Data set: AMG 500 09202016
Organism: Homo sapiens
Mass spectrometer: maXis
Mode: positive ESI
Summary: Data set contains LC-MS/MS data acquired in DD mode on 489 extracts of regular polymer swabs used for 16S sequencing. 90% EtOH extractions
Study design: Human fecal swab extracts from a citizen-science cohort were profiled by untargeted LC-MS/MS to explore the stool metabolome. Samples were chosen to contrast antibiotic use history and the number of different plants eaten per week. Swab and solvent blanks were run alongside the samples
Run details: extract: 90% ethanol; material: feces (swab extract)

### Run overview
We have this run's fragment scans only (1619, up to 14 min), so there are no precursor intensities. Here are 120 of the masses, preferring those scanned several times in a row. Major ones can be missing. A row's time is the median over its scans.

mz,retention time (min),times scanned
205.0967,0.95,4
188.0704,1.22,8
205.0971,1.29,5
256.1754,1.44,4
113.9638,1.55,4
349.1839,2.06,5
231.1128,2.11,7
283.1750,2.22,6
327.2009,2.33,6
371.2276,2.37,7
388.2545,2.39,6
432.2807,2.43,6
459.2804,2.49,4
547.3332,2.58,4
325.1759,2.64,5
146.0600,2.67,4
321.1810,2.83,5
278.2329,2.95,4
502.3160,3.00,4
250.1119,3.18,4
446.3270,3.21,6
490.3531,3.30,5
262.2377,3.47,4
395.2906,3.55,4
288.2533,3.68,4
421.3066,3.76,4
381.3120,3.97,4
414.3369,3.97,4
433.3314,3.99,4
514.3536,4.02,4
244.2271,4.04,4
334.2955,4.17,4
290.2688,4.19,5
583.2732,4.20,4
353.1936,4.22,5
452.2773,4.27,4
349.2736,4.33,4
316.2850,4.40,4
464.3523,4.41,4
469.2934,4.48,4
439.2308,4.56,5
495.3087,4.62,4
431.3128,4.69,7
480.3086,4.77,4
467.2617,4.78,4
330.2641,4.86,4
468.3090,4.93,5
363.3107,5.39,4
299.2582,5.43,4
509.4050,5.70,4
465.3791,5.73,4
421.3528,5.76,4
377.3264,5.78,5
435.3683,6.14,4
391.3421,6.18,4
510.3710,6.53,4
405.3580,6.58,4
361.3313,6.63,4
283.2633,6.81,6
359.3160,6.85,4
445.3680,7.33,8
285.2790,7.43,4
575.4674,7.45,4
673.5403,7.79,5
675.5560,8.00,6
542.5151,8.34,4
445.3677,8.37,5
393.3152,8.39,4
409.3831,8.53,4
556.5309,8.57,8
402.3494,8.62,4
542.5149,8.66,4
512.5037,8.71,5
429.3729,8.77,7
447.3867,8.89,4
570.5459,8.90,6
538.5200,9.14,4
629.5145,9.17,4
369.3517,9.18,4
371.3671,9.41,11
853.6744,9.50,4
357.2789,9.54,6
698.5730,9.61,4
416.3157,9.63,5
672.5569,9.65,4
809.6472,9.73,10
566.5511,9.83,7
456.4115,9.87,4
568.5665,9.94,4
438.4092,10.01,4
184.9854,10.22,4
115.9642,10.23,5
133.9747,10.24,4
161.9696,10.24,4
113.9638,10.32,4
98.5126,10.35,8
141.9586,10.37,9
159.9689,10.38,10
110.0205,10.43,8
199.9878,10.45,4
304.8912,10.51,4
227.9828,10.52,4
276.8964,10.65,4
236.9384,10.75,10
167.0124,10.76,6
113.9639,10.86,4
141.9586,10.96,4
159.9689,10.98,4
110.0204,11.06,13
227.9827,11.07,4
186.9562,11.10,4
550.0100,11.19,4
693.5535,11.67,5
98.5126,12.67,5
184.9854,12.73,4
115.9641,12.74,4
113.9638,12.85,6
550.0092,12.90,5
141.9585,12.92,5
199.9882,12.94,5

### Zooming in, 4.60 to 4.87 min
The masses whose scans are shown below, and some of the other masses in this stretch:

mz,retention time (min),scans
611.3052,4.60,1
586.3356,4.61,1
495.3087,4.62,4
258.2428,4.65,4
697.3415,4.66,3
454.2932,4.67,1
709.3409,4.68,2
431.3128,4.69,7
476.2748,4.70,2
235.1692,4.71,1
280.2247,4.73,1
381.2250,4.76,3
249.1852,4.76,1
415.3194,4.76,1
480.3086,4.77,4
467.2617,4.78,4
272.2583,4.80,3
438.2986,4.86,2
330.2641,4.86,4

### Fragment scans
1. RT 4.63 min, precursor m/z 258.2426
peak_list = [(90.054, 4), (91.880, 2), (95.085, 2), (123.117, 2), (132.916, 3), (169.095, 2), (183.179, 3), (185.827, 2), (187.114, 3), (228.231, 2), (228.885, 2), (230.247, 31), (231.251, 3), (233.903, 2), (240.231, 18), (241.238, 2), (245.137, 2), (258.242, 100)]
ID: Best ion formula, uncertain: C15H32NO2+. This scan alone may not settle the call. Estimated probability 0.62.
Peak assignments:
  90.054: C3H8NO2+
  95.085: C7H11+
  123.117: C9H15+
  228.231: C14H30NO+ loss of CH2O
  230.247: C14H32NO+ loss of CO
  258.242: C15H32NO2+ precursor

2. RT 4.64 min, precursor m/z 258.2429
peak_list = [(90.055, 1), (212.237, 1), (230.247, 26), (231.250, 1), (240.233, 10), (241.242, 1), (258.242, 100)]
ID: C15H32NO2+; most likely C15H31NO2 as [M+H]+. No structure assigned. Estimated probability 0.95.
Peak assignments:
  90.055: C3H8NO2+
  212.237: C14H30N+ loss of CH2O2
  230.247: C14H32NO+ loss of CO
  240.233: C15H30NO+ loss of H2O
  258.242: C15H32NO2+ precursor

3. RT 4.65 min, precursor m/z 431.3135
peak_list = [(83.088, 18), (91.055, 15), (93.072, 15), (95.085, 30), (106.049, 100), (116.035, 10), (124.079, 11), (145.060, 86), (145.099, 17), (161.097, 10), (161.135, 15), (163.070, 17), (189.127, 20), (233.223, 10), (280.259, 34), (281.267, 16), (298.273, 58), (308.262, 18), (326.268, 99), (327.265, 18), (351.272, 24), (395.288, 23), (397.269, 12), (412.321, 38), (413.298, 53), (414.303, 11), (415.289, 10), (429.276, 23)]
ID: Best ion formula, uncertain: C22H43N2O6+. This scan alone may not settle the call. Estimated probability 0.74.
Peak assignments:
  91.055: C7H7+
  95.085: C7H11+
  106.049: C3H8NO3+
  116.035: C4H6NO3+
  145.060: C5H9N2O3+
  161.097: C11H13O+
  189.127: C13H17O+
  233.223: C12H29N2O2+
  298.273: C18H36NO2+
  326.268: C19H36NO3+
  327.265: C18H35N2O3+
  397.269: C21H37N2O5+
Ranked candidates for C22H42N2O6 [M+H]+:
  N-3-hydroxy-13-methyl-hexadecanoyl glycyl-serine, CC(C)CCCCCCCCCCCC(O)CC(=O)NCC(=O)NC(CO)C(=O)O 0.12
  other 0.88

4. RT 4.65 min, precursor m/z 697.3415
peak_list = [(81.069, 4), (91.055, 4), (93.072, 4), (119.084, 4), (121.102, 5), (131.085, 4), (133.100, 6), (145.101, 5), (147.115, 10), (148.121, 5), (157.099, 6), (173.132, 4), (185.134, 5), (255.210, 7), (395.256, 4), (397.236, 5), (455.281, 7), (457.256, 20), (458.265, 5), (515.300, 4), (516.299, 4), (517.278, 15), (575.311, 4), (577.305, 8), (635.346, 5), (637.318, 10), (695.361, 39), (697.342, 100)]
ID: Best ion formula, uncertain: C35H53O14+. This scan alone may not settle the call.

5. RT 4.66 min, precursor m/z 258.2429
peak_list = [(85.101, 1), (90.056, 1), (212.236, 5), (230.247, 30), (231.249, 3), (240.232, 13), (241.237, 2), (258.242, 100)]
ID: C15H32NO2+; most likely C15H31NO2 as [M+H]+. No structure assigned. Estimated probability 0.95.
Peak assignments:
  85.101: C6H13+
  90.056: C3H8NO2+
  230.247: C14H32NO+ loss of CO
  240.232: C15H30NO+ loss of H2O
  258.242: C15H32NO2+ precursor

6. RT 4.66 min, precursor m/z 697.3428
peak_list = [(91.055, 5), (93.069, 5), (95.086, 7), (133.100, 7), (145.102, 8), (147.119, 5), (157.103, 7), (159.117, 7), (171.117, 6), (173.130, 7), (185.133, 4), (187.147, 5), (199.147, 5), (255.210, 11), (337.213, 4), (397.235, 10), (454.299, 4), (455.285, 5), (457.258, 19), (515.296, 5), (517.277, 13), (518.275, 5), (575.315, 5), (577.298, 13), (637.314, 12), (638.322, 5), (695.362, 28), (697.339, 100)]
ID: Best ion formula, uncertain: C35H53O14+. This scan alone may not settle the call.

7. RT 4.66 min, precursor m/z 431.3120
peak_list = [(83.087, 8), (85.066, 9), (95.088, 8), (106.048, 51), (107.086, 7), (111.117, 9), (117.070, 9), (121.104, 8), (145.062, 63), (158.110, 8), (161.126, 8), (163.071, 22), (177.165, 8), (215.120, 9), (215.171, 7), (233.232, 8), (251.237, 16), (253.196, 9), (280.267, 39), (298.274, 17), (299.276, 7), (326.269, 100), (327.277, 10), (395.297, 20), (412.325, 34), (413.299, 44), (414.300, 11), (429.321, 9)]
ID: Ion formula C22H43N2O6+; adduct and structure open. This scan alone may not settle the call.

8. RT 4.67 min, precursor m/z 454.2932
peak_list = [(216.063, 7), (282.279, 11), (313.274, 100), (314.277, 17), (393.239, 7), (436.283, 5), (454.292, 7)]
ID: Level 3: LPE 16:0 | C21H44NO7P | [M+H]+. Branching and the place of the chain on the backbone are not determined.
Peak assignments:
  216.063: C5H15NO6P+
  282.279: C18H36NO+
  313.274: C19H37O3+
  393.239: C19H38O6P+ loss of C2H7NO
  436.283: C21H43NO6P+ loss of H2O
  454.292: C21H45NO7P+ precursor

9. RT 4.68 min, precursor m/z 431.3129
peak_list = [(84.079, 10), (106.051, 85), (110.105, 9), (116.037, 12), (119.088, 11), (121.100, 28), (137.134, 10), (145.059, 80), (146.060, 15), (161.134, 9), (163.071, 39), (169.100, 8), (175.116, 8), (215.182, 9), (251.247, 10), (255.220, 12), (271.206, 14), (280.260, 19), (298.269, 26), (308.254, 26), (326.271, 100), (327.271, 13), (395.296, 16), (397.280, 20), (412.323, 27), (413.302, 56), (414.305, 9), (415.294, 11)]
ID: Best ion formula, uncertain: C22H43N2O6+. This scan alone may not settle the call.

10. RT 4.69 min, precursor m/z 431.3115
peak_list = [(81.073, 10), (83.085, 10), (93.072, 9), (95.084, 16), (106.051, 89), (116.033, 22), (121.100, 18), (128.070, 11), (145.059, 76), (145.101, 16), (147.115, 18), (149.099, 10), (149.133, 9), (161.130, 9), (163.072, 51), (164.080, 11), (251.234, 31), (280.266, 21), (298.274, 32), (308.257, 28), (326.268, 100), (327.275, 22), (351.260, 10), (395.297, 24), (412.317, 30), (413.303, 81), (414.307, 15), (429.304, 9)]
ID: Best ion formula, uncertain: C22H43N2O6+. This scan alone may not settle the call.

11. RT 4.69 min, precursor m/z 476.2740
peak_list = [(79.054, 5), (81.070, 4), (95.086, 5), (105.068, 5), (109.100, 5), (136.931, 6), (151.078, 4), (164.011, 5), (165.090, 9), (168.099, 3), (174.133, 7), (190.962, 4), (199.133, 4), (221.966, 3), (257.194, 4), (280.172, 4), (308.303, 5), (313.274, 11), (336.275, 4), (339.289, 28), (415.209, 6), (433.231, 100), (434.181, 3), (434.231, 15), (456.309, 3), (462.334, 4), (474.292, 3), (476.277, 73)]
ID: Comes out with scan 8, and the two masses fit one molecule, C21H44NO7P, as [M+H]+ there and [M+Na]+ here. Probably LPE 16:0, C21H44NO7P, as [M+Na]+. Estimated probability 0.73.
Peak assignments:
  79.054: C6H7+
  95.086: C7H11+
  109.100: C8H13+
  165.090: C10H13O2+
  199.133: C11H19O3+
  313.274: C19H37O3+
  433.231: C19H39NaO7P+ loss of C2H5N
  476.277: C21H44NNaO7P+ precursor

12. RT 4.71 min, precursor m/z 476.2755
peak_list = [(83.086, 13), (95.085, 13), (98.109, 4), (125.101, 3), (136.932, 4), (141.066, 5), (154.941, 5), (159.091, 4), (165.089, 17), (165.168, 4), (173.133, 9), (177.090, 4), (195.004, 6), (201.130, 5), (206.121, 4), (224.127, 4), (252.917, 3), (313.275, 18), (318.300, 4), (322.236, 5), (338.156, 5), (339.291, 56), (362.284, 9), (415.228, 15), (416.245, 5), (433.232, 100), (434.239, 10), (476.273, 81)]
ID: Appears at about the same time as scan 8, and together they fit one molecule, C21H44NO7P, as [M+H]+ there and [M+Na]+ here. Probably LPE 16:0, C21H44NO7P, as [M+Na]+. Estimated probability 0.75.
Peak assignments:
  83.086: C6H11+
  95.085: C7H11+
  165.089: C8H14NaO2+
  173.133: C13H17+
  177.090: C11H13O2+
  322.236: C17H33NNaO3+
  433.232: C19H39NaO7P+ loss of C2H5N
  476.273: C21H44NNaO7P+ precursor

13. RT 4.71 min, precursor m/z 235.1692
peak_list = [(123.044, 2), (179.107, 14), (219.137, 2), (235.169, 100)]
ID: Best structure, with high confidence: 3,5-Ditert-butyl-4-hydroxybenzaldehyde, CC(C)(C)c1cc(C=O)cc(C(C)(C)C)c1O (C15H22O2, [M+H]+). Estimated probability 0.90.
Peak assignments:
  123.044: C7H7O2+
  179.107: C11H15O2+ from *c1cc(C=O)cc(C(C)(C)C)c1O
  235.169: C15H23O2+ precursor
Ranked candidates for C15H22O2 [M+H]+:
  3,5-Ditert-butyl-4-hydroxybenzaldehyde, CC(C)(C)c1cc(C=O)cc(C(C)(C)C)c1O 0.90
  3,5-Di-tert-butylsalicylaldehyde, CC(C)(C)c1cc(C=O)c(O)c(C(C)(C)C)c1 0.05
  other 0.05

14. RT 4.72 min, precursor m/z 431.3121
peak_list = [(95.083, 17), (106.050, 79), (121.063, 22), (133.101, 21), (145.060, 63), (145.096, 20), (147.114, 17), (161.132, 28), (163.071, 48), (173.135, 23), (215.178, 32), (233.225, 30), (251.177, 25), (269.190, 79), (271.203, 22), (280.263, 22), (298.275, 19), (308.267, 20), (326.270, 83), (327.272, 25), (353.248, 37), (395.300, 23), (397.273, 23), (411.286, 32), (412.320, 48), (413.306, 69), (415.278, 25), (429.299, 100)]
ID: Best ion formula, uncertain: C22H43N2O6+. This scan alone may not settle the call.

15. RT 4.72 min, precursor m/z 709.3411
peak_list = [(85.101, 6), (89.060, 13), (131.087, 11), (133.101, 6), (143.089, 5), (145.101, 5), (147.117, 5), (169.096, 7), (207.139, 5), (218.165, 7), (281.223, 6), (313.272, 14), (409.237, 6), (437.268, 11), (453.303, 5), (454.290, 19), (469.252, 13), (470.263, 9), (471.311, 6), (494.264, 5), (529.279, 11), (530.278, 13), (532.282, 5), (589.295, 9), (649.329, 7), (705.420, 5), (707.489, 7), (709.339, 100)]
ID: Best ion formula, uncertain: C34H54NaO14+. This scan alone may not settle the call.

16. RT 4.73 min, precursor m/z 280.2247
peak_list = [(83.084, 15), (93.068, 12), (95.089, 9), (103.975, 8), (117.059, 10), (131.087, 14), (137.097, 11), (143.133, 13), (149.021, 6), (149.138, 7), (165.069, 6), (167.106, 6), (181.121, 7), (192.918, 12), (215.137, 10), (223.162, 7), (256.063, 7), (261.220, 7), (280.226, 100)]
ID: Elutes with scan 2, and together they fit one molecule, C15H31NO2, as [M+H]+ there and [M+Na]+ here. That would make the ion C15H31NNaO2+.

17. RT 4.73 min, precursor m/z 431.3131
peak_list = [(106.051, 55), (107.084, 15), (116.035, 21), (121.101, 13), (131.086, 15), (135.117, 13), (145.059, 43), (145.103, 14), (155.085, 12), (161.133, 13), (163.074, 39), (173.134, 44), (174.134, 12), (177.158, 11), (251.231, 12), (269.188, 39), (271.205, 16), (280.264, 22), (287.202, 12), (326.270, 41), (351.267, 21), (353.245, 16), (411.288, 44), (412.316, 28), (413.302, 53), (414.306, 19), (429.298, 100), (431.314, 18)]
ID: Best ion formula, uncertain: C22H43N2O6+. This scan alone may not settle the call.

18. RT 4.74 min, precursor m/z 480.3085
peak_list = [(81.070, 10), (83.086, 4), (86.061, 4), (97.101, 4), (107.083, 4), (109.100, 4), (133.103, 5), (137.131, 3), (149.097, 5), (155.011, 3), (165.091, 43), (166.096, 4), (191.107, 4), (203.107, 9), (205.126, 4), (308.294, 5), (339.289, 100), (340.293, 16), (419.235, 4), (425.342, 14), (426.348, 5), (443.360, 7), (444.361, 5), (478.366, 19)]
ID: LPE 18:1, C23H46NO7P, [M+H]+; lysophosphatidylethanolamine by its class-specific fragments. The chain is known only by its carbons and double bonds.
Peak assignments:
  81.070: C6H9+
  83.086: C6H11+
  86.061: C4H8NO+
  149.097: C10H13O+
  165.091: C10H13O2+
  191.107: C12H15O2+
  203.107: C13H15O2+
  308.294: C20H38NO+
  339.289: C21H39O3+

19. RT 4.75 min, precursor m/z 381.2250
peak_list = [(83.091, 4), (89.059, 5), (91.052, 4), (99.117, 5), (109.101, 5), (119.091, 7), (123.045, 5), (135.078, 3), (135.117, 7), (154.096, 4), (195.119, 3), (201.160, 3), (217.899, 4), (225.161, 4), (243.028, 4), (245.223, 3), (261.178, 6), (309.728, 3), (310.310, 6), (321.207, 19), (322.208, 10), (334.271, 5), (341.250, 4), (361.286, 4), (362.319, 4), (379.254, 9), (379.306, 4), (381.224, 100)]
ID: Best ion formula, uncertain: C19H34NaO6+.

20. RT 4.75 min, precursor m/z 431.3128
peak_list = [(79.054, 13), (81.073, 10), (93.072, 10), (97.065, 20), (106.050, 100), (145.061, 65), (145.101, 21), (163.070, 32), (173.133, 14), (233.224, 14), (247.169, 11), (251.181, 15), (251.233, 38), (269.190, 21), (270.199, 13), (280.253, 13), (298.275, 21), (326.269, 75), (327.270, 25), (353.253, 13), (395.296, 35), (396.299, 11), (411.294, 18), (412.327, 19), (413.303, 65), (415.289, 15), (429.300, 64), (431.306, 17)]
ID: Best ion formula, uncertain: C22H43N2O6+. This scan alone may not settle the call.

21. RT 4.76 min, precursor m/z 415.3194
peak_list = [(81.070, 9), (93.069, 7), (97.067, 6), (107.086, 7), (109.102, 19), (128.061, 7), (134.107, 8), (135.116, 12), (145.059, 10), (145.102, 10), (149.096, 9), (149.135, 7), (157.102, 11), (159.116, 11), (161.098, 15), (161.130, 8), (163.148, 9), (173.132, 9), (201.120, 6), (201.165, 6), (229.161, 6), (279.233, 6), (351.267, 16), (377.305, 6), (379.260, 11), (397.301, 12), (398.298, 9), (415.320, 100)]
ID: Best ion formula, uncertain: C27H43O3+. This scan alone may not settle the call.

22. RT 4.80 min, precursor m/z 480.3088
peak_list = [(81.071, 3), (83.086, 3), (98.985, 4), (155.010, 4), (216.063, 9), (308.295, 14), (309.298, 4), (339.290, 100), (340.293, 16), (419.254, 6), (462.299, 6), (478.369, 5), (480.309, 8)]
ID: [M+H]+ of LPE 18:1, C23H46NO7P (rule-based lipid annotation). The chain is known only by its carbons and double bonds.
Peak assignments:
  155.010: C3H8O5P+
  216.063: C5H15NO6P+
  308.295: C20H38NO+
  339.290: C21H39O3+
  462.299: C23H45NO6P+ loss of H2O
  480.309: C23H47NO7P+ precursor

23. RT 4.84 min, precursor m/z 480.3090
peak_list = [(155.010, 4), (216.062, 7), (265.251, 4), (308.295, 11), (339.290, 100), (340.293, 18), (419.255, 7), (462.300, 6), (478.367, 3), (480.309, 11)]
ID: Lipid: LPE 18:1 (C23H46NO7P, [M+H]+).
Peak assignments:
  155.010: C3H8O5P+
  216.062: C5H15NO6P+
  308.295: C20H38NO+
  339.290: C21H39O3+
  419.255: C21H40O6P+ loss of C2H7NO
  480.309: C23H47NO7P+ precursor

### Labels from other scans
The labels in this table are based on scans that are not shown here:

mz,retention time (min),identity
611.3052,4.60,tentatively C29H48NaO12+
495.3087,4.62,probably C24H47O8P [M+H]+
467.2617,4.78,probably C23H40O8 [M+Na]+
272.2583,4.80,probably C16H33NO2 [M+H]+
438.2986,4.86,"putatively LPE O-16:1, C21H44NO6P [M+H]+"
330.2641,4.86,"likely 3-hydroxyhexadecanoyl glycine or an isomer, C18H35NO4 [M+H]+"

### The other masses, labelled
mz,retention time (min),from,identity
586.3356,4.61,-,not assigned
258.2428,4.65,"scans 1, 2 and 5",probably C15H31NO2 [M+H]+
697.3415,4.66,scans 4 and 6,tentatively C35H53O14+
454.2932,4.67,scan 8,"LPE 16:0, C21H44NO7P [M+H]+"
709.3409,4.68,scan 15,tentatively C34H54NaO14+
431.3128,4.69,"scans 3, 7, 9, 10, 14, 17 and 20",tentatively C22H43N2O6+
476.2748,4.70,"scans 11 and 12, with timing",probably [M+Na]+ of the molecule that gives 454.2932 (LPE 16:0)
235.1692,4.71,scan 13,"3,5-Ditert-butyl-4-hydroxybenzaldehyde, C15H22O2 [M+H]+, usually a lab contaminant"
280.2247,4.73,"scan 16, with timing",probably [M+Na]+ of the molecule that gives 258.2428 (C15H31NO2)
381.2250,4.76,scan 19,tentatively C19H34NaO6+
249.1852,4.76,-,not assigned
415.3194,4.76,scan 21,tentatively C27H43O3+
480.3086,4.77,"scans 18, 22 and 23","LPE 18:1, C23H46NO7P [M+H]+"

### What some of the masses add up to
- At 4.65 min, 2 masses probably come from one molecule, C15H31NO2: 258.2428 [M+H]+ and 280.2247 [M+Na]+.
- At 4.67 min, 2 masses probably come from one molecule, LPE 16:0 (C21H44NO7P): 454.2932 [M+H]+ and 476.2748 [M+Na]+.